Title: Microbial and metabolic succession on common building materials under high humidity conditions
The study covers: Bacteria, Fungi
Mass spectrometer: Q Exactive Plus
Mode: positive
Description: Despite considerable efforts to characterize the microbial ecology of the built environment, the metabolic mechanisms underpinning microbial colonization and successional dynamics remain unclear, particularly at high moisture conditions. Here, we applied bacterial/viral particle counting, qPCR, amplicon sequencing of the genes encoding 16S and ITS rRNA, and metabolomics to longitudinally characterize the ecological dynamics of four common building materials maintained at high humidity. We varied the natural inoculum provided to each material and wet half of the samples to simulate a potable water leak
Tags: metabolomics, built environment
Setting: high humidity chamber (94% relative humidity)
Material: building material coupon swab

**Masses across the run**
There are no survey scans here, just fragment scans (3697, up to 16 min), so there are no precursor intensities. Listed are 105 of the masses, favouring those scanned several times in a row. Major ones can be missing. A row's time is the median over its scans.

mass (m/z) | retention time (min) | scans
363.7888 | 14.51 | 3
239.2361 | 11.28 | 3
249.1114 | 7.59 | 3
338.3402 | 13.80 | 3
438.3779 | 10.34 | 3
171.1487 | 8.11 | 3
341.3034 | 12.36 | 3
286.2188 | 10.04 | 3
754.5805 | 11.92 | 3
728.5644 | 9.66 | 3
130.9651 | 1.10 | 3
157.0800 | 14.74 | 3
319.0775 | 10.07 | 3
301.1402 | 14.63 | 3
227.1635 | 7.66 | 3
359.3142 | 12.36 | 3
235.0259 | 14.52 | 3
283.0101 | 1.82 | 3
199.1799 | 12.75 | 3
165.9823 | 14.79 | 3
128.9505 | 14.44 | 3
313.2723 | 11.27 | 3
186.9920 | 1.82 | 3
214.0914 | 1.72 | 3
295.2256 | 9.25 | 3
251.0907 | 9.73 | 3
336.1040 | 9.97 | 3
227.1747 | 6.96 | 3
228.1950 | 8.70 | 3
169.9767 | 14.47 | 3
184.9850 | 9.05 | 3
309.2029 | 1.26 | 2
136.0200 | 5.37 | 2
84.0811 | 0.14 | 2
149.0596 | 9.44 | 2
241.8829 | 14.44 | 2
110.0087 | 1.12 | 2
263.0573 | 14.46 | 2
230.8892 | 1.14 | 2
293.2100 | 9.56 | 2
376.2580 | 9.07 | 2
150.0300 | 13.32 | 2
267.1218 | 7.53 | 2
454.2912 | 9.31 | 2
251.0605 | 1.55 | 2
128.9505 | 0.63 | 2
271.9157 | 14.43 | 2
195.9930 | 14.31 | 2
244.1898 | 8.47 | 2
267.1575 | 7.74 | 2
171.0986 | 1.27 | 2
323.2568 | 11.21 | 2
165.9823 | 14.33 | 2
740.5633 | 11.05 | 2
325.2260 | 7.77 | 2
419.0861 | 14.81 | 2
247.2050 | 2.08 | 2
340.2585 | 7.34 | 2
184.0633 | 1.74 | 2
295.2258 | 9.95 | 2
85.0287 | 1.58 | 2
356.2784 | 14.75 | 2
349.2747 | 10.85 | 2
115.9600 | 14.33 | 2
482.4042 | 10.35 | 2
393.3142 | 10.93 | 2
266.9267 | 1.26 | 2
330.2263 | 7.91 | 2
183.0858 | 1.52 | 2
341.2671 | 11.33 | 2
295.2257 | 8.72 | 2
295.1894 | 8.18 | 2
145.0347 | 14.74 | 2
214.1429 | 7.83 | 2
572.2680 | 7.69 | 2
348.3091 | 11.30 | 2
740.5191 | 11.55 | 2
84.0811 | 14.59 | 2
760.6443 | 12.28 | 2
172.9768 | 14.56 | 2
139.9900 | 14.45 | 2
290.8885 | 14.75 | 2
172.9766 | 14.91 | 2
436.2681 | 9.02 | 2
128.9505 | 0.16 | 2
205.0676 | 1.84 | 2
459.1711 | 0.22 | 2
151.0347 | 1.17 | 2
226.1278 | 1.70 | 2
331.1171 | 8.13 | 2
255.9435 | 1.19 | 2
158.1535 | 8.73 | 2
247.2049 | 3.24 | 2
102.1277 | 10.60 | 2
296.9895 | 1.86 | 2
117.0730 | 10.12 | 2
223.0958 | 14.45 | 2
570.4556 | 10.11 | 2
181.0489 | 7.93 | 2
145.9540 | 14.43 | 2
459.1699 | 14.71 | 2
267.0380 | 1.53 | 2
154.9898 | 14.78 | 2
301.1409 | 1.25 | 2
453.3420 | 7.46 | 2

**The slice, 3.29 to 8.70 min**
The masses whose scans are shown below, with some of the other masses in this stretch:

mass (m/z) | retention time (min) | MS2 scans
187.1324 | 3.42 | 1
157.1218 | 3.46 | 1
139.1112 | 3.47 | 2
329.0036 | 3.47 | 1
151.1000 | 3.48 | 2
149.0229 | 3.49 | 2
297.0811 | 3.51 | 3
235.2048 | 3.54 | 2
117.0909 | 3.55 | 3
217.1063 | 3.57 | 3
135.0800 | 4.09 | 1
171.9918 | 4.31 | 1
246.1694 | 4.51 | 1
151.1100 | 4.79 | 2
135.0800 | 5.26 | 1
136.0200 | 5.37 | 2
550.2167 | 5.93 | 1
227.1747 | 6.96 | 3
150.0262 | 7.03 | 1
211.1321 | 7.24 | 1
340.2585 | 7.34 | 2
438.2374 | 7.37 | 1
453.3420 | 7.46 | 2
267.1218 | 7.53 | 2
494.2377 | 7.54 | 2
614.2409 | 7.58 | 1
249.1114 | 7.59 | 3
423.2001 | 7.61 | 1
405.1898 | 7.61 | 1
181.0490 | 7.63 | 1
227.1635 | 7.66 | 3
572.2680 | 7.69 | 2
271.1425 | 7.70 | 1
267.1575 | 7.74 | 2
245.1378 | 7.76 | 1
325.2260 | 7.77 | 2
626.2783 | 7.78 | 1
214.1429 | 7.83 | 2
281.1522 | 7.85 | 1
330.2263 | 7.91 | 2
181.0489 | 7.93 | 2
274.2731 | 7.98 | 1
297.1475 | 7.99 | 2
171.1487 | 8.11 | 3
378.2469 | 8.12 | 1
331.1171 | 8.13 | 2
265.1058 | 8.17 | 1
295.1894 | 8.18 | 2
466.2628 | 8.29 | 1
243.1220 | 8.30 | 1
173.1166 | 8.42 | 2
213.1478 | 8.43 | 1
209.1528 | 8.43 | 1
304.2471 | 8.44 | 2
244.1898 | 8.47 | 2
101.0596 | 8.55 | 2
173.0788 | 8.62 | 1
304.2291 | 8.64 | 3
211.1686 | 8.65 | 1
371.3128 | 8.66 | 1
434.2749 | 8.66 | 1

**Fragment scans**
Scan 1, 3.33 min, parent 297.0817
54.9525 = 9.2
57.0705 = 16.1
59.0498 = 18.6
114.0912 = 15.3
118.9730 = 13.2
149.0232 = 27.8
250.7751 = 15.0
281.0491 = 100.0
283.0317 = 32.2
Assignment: Likely siloxane background ion. Estimated probability 0.95.

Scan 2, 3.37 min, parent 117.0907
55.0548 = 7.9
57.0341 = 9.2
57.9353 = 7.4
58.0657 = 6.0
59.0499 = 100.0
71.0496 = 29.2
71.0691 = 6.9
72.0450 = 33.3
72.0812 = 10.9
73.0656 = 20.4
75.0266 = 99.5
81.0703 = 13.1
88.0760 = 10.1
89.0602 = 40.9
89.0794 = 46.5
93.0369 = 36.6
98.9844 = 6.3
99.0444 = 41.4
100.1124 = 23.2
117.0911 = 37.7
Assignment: Ion formula C6H13O2+; adduct and structure open. Some main peaks are unassigned, so the spectrum may be mixed.

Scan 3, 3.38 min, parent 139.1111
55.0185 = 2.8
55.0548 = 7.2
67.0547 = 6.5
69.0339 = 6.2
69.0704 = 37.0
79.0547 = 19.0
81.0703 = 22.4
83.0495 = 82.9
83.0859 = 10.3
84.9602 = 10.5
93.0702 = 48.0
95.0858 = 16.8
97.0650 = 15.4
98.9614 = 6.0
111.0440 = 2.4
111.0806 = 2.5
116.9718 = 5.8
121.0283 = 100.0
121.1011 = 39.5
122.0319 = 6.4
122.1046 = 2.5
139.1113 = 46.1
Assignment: Ion formula C9H15O+; adduct and structure open. Estimated probability 1.00.
Peak assignments:
  m/z 139.1113 C9H15O+ (precursor)
  m/z 121.1011 C9H13+ (H2O lost)
  m/z 97.0650 C6H9O+ (C3H6 lost)
  m/z 95.0858 C7H11+ (C2H4O lost)
  m/z 93.0702 C7H9+ (C2H6O lost)
  m/z 83.0859 C6H11+ (C3H4O lost)
  m/z 83.0495 C5H7O+ (C4H8 lost)
  m/z 81.0703 C6H9+ (C3H6O lost)
  m/z 79.0547 C6H7+ (C3H8O lost)
  m/z 69.0704 C5H9+ (C4H6O lost)
  m/z 69.0339 C4H5O+ (C5H10 lost)
  m/z 67.0547 C5H7+ (C4H8O lost)
  m/z 55.0548 C4H7+ (C5H8O lost)
Ranked candidates for C9H14O [M+H]+:
  Trans,cis-2,6-Nonadienal, CCC=CCCC=CC=O, p=13%
  7-methyloct-6-en-1-yn-3-ol, C#CC(O)CCC=C(C)C, p=5%
  CC(C)C1C=CC(=O)CC1, p=5%
  other, p=77%

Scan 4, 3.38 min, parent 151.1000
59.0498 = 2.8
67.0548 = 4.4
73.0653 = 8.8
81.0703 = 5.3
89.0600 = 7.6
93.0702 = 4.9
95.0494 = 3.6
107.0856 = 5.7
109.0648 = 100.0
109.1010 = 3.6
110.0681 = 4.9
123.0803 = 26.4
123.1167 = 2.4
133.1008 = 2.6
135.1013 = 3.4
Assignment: Low-mass fragments fit 123.0803 C8H11O+, 109.0648 C7H9O+, 107.0856 C8H11+, 81.0703 C6H9+.

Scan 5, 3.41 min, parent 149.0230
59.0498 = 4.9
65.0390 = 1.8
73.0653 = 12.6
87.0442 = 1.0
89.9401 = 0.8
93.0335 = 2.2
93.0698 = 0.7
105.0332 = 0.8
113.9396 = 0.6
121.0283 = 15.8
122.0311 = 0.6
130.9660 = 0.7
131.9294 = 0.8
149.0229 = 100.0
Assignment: Ion formula C8H5O3+; adduct and structure open. A better scan would help confirm this. Estimated probability 0.98.
Peak assignments:
  m/z 149.0229 C8H5O3+ (precursor)
  m/z 121.0283 C7H5O2+ (CO lost)
  m/z 105.0332 C7H5O+ (CO2 lost)
  m/z 93.0335 C6H5O+ (C2O2 lost)
  m/z 65.0390 C5H5+ (C3O3 lost)

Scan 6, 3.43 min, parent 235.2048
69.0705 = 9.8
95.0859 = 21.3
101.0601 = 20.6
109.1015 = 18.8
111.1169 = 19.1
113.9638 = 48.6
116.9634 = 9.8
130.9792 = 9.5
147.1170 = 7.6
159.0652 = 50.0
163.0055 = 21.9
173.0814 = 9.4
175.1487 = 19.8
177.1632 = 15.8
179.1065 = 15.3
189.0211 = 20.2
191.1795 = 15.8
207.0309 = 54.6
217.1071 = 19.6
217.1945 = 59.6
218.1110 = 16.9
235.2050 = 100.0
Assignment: Ion formula probably C16H27O+.

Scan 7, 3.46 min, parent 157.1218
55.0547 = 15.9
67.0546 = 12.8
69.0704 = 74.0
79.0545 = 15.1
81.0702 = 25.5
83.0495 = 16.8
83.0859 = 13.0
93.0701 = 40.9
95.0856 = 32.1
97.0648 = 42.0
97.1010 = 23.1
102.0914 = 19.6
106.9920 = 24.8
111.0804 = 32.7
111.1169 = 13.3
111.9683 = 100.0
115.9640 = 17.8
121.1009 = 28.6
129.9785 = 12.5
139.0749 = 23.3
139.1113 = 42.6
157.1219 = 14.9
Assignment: C9H17O2+; most likely C9H16O2 as [M+H]+. No structure assigned. Estimated probability 0.98.
Peak assignments:
  m/z 157.1219 C9H17O2+ (precursor)
  m/z 139.1113 C9H15O+ (H2O lost)
  m/z 121.1009 C9H13+ (2 H2O lost)
  m/z 111.1169 C8H15+ (CH2O2 lost)
  m/z 111.0804 C7H11O+ (C2H6O lost)
  m/z 97.1010 C7H13+ (C2H4O2 lost)
  m/z 97.0648 C6H9O+ (C3H8O lost)
  m/z 95.0856 C7H11+ (C2H6O2 lost)
  m/z 93.0701 C7H9+
  m/z 83.0859 C6H11+ (C3H6O2 lost)
  m/z 83.0495 C5H7O+ (C4H10O lost)
  m/z 81.0702 C6H9+ (C3H8O2 lost)
  m/z 79.0545 C6H7+
  m/z 69.0704 C5H9+ (C4H8O2 lost)
  m/z 67.0546 C5H7+ (C4H10O2 lost)
  m/z 55.0547 C4H7+
Ranked candidates for C9H16O2 [M+H]+:
  Delta-nonalactone, CCCCC1CCCC(=O)O1, p=11%
  Hept-trans-2-en-1-yl acetate, CCCCC=CCOC(C)=O, p=7%
  Allyl hexanoate, C=CCOC(=O)CCCCC, p=7%
  hex-2-en-1-yl propanoate, CCCC=CCOC(=O)CC, p=4%
  other, p=71%

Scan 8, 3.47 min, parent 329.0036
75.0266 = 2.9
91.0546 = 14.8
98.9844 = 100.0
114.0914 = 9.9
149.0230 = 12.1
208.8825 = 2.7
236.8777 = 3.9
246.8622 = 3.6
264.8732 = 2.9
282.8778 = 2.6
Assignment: Ranked ion formulas (unconfirmed): C12H10O9P+ 0.25. Low-mass fragments fit 114.0914 C6H12NO+, 91.0546 C7H7+.

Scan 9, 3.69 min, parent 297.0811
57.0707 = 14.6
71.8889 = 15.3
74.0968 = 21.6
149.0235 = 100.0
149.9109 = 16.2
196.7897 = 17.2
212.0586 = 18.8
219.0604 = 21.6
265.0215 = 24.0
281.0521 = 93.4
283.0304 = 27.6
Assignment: Likely siloxane background ion. A better scan would help confirm this. Estimated probability 0.93.

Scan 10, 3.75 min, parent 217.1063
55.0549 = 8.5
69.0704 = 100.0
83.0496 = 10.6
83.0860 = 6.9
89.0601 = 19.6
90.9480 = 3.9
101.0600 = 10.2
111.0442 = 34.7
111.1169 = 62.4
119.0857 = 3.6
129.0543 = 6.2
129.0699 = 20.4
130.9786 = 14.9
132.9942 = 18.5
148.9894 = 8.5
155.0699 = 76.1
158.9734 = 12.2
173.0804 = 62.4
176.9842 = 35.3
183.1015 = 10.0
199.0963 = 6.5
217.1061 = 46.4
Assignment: C10H17O5+; most likely C10H16O5 as [M+H]+. No structure assigned. Estimated probability 0.87.
Peak assignments:
  m/z 217.1061 C10H17O5+ (precursor)
  m/z 199.0963 C10H15O4+ (H2O lost)
  m/z 173.0804 C8H13O4+ (C2H4O lost)
  m/z 155.0699 C8H11O3+ (C2H6O2 lost)
  m/z 129.0543 C6H9O3+ (C4H8O2 lost)
  m/z 111.1169 C8H15+
  m/z 111.0442 C6H7O2+
  m/z 101.0600 C5H9O2+
  m/z 89.0601 C4H9O2+
  m/z 83.0860 C6H11+
  m/z 83.0496 C5H7O+
  m/z 69.0704 C5H9+
  m/z 55.0549 C4H7+

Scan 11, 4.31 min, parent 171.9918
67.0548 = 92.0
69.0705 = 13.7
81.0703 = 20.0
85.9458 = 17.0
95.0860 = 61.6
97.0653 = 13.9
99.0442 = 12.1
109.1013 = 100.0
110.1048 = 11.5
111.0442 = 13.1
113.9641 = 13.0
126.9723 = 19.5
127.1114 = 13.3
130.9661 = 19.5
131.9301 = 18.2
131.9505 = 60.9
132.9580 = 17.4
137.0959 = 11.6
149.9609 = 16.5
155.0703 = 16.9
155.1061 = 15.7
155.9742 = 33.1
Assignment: No annotation.

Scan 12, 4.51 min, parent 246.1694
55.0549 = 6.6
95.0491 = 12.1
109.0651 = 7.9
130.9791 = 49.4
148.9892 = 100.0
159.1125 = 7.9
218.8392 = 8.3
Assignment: Ion formula probably C12H24NO4+. Some main peaks are unassigned, so the spectrum may be mixed.

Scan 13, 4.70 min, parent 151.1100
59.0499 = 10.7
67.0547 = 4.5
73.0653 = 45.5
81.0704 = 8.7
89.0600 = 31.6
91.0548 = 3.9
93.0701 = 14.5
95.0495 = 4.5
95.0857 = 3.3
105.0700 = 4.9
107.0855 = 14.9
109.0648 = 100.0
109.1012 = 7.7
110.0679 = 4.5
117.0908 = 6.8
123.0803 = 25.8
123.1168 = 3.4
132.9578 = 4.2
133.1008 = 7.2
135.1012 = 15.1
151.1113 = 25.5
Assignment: C10H15O+; most likely C10H14O as [M+H]+. No structure assigned. Estimated probability 0.79.
Peak assignments:
  m/z 151.1113 C10H15O+ (precursor)
  m/z 133.1008 C10H13+ (H2O lost)
  m/z 123.0803 C8H11O+ (C2H4 lost)
  m/z 109.1012 C8H13+ (C2H2O lost)
  m/z 109.0648 C7H9O+ (C3H6 lost)
  m/z 107.0855 C8H11+ (C2H4O lost)
  m/z 105.0700 C8H9+ (C2H6O lost)
  m/z 95.0495 C6H7O+ (C4H8 lost)
  m/z 93.0701 C7H9+ (C3H6O lost)
  m/z 81.0704 C6H9+ (C4H6O lost)
  m/z 73.0653 C4H9O+ (C6H6 lost)
  m/z 67.0547 C5H7+ (C5H8O lost)
  m/z 59.0499 C3H7O+ (C7H8 lost)
Ranked candidates for C10H14O [M+H]+:
  2-Methyl-5-(prop-1-en-2-yl)cyclohex-3-enone, C=C(C)C1C=CC(C)C(=O)C1, p=43%
  1s-(-)-Verbenone, CC1=CC(=O)C2CC1C2(C)C, p=9%
  Carvone, C=C(C)C1CC=C(C)C(=O)C1, p=4%
  other, p=44%

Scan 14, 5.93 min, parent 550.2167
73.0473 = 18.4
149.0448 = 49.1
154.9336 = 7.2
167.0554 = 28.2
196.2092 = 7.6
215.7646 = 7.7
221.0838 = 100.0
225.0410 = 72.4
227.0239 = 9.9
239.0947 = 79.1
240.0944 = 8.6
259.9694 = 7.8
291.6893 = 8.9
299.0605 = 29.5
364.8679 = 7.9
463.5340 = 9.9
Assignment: Likely siloxane background ion. Estimated probability 0.95.

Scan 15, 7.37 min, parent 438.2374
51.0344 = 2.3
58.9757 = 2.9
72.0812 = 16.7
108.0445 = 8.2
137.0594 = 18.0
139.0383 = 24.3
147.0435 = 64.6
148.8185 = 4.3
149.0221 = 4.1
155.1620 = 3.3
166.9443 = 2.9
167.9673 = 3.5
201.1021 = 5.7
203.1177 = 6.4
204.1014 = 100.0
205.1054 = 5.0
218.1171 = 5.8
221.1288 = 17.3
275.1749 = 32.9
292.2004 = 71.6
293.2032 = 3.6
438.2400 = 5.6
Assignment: Tentatively Dicoumaroyl Spermidine, O=C(C=Cc1ccc(O)cc1)NCCCCNCCCNC(=O)C=Cc1ccc(O)cc1 or a related isomer (C25H31N3O4, [M+H]+). Estimated probability 0.61.
Peak assignments:
  m/z 438.2400 C25H32N3O4+ (precursor)
  m/z 275.1749 C16H23N2O2+
  m/z 221.1288 C12H17N2O2+
  m/z 218.1171 C13H16NO2+
  m/z 204.1014 C12H14NO2+
  m/z 203.1177 C12H15N2O+
  m/z 201.1021 C12H13N2O+
  m/z 147.0435 C9H7O2+
  m/z 139.0383 C7H7O3+
  m/z 137.0594 C8H9O2+
  m/z 108.0445 C6H6NO+
  m/z 72.0812 C4H10N+
Ranked candidates for C25H31N3O4 [M+H]+:
  Dicoumaroyl Spermidine, O=C(C=Cc1ccc(O)cc1)NCCCCNCCCNC(=O)C=Cc1ccc(O)cc1, p=50%
  O=C1CC(c2ccc(O)cc2)NCCCN(C(=O)C=Cc2ccc(O)cc2)CCCCN1, p=9%
  O=C1CC(c2ccc(O)cc2)NCCCCN(C(=O)C=Cc2ccc(O)cc2)CCCN1 (in silico), p=3%
  other, p=38%

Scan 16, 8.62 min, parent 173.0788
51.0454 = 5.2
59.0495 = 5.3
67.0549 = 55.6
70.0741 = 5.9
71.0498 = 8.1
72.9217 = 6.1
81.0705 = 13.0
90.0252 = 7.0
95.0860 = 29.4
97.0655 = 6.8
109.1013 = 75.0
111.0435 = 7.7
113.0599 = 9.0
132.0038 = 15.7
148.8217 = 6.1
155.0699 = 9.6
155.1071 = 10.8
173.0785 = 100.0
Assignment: Ion formula probably C6H14NaO4+.

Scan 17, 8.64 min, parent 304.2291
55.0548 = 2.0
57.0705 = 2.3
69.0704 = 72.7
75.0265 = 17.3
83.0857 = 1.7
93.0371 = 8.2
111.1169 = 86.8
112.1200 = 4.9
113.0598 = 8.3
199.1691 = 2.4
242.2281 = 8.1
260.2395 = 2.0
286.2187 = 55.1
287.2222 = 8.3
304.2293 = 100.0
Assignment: Ranked ion formulas (unconfirmed): C16H34NO2S+ 0.61. Top candidate: [M+H]+ of C16H33NO2S. Under C16H34NO2S+: assigned product ions: 286.2187 C16H32NOS+, 113.0598 C6H9O2+, 111.1169 C8H15+, 93.0371 C3H9OS+, 75.0265 C3H7S+, 69.0704 C5H9+. Neutral losses: H2O to 286.2187.

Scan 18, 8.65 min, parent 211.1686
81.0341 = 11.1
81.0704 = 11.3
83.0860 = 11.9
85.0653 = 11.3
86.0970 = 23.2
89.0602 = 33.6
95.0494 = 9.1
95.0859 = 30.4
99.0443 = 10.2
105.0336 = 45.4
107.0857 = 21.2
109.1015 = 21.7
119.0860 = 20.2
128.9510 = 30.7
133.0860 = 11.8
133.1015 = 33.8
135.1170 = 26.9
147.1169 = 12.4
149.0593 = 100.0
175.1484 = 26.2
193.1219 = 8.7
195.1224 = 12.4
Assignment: Neutral losses: 2 H2O to 175.1484. Low-mass fragments fit 135.1170 C10H15+, 109.1015 C8H13+, 107.0857 C8H11+, 99.0443 C5H7O2+, 95.0859 C7H11+, 95.0494 C6H7O+, 89.0602 C4H9O2+, 85.0653 C5H9O+, 83.0860 C6H11+, 81.0704 C6H9+, 81.0341 C5H5O+.

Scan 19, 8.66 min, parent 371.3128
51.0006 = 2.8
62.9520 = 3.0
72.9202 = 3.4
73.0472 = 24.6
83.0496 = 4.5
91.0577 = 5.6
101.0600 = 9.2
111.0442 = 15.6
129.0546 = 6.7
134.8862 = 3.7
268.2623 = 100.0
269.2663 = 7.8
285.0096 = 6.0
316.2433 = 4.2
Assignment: Ion formula probably C22H43O4+. A better scan would help confirm this.

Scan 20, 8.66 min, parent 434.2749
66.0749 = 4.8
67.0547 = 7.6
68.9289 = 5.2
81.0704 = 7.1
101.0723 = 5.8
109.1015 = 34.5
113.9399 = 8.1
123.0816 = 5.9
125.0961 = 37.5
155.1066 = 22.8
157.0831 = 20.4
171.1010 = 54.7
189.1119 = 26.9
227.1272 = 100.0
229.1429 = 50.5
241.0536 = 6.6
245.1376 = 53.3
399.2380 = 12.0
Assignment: Ion formula probably C21H40NO8+.
Peak assignments:
  m/z 399.2380 C21H35O7+ (H2O + NH3 lost)
  m/z 245.1376 C12H21O5+
  m/z 229.1429 C12H21O4+
  m/z 227.1272 C12H19O4+
  m/z 189.1119 C9H17O4+
  m/z 171.1010 C9H15O3+
  m/z 155.1066 C9H15O2+
  m/z 125.0961 C8H13O+
  m/z 109.1015 C8H13+
  m/z 81.0704 C6H9+
  m/z 67.0547 C5H7+

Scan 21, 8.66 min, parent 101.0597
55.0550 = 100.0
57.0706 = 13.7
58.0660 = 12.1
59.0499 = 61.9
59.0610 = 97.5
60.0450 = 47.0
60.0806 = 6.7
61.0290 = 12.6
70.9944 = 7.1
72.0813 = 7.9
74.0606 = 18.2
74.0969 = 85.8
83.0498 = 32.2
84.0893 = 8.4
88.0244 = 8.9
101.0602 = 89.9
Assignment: Likely 5-valerolactone, O=C1CCCCO1 or a close isomer (C5H8O2, [M+H]+).

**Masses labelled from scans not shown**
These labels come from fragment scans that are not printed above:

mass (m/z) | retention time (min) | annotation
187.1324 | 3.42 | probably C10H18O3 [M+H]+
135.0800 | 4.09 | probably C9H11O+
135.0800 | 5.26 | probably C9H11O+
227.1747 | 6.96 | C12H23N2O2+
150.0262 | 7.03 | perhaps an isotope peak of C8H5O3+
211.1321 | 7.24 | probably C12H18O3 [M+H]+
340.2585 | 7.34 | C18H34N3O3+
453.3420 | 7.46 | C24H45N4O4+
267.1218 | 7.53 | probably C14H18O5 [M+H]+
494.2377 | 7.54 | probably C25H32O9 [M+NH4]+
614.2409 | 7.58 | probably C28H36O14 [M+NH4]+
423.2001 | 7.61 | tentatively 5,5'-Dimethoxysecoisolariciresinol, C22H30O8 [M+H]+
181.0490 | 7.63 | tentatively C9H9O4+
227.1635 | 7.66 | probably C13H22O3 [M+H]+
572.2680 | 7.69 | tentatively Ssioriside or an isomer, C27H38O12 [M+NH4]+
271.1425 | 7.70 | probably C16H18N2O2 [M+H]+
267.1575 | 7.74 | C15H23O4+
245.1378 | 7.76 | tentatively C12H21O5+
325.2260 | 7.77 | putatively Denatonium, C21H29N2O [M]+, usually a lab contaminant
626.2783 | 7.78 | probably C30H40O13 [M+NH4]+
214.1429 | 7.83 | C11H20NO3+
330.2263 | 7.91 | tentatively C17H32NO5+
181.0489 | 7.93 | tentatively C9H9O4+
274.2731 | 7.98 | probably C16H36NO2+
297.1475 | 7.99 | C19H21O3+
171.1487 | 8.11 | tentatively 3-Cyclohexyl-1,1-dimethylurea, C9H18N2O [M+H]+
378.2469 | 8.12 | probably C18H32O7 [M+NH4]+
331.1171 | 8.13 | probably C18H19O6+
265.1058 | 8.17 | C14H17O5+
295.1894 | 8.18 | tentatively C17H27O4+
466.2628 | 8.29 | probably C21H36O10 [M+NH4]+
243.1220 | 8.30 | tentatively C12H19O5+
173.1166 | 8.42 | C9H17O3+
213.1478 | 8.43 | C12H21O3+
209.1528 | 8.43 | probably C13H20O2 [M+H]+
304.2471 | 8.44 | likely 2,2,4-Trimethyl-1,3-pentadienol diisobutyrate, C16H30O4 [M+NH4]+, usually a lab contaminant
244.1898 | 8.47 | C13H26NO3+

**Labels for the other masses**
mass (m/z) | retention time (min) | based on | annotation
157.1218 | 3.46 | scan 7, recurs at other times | probably C9H16O2 [M+H]+ (perhaps background, or a peak's tail)
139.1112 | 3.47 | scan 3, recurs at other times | C9H15O+ (perhaps background, or a peak's tail)
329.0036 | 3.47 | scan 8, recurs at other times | unassigned (perhaps background, or a peak's tail)
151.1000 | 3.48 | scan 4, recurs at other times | unassigned (perhaps background, or a peak's tail)
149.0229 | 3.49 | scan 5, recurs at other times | probably C8H5O3+ (perhaps background, or a peak's tail)
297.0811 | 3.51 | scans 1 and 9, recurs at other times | probably a siloxane background ion (perhaps background, or a peak's tail)
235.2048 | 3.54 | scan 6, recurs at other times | tentatively C16H27O+ (perhaps background, or a peak's tail)
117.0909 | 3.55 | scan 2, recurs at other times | probably C6H13O2+ (the spectrum may be mixed) (perhaps background, or a peak's tail)
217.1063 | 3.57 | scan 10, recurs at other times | probably C10H16O5 [M+H]+ (perhaps background, or a peak's tail)
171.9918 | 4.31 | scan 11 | unassigned
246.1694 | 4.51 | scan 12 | tentatively C12H24NO4+ (the spectrum may be mixed)
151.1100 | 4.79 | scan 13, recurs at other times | probably C10H14O [M+H]+ (perhaps background, or a peak's tail)
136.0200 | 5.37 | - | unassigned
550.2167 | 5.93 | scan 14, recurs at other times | probably a siloxane background ion (perhaps background, or a peak's tail)
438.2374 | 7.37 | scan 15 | tentatively Dicoumaroyl Spermidine or an isomer, C25H31N3O4 [M+H]+
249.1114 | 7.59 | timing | probably [M+H-H2O]+ of the molecule that gives 267.1218 (C14H18O5)
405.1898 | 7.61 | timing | probably [M+H-H2O]+ of the molecule that gives 423.2001 (tentatively 5,5'-Dimethoxysecoisolariciresinol)
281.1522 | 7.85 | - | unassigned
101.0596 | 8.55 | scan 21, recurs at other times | likely 5-valerolactone or an isomer, C5H8O2 [M+H]+ (perhaps background, or a peak's tail)
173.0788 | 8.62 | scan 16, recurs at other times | tentatively C6H14NaO4+ (perhaps background, or a peak's tail)
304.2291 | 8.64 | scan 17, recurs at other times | unassigned (perhaps background, or a peak's tail)
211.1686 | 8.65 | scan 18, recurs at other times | unassigned (perhaps background, or a peak's tail)
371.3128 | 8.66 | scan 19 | tentatively C22H43O4+
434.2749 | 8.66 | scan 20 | tentatively C21H40NO8+

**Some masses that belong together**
- At 7.53 min, 2 masses probably come from one molecule, C14H18O5: 267.1218 [M+H]+ and 249.1114 [M+H-H2O]+.
- At 7.61 min, 2 masses probably come from one molecule, tentatively 5,5'-Dimethoxysecoisolariciresinol (C22H30O8): 423.2001 [M+H]+ and 405.1898 [M+H-H2O]+.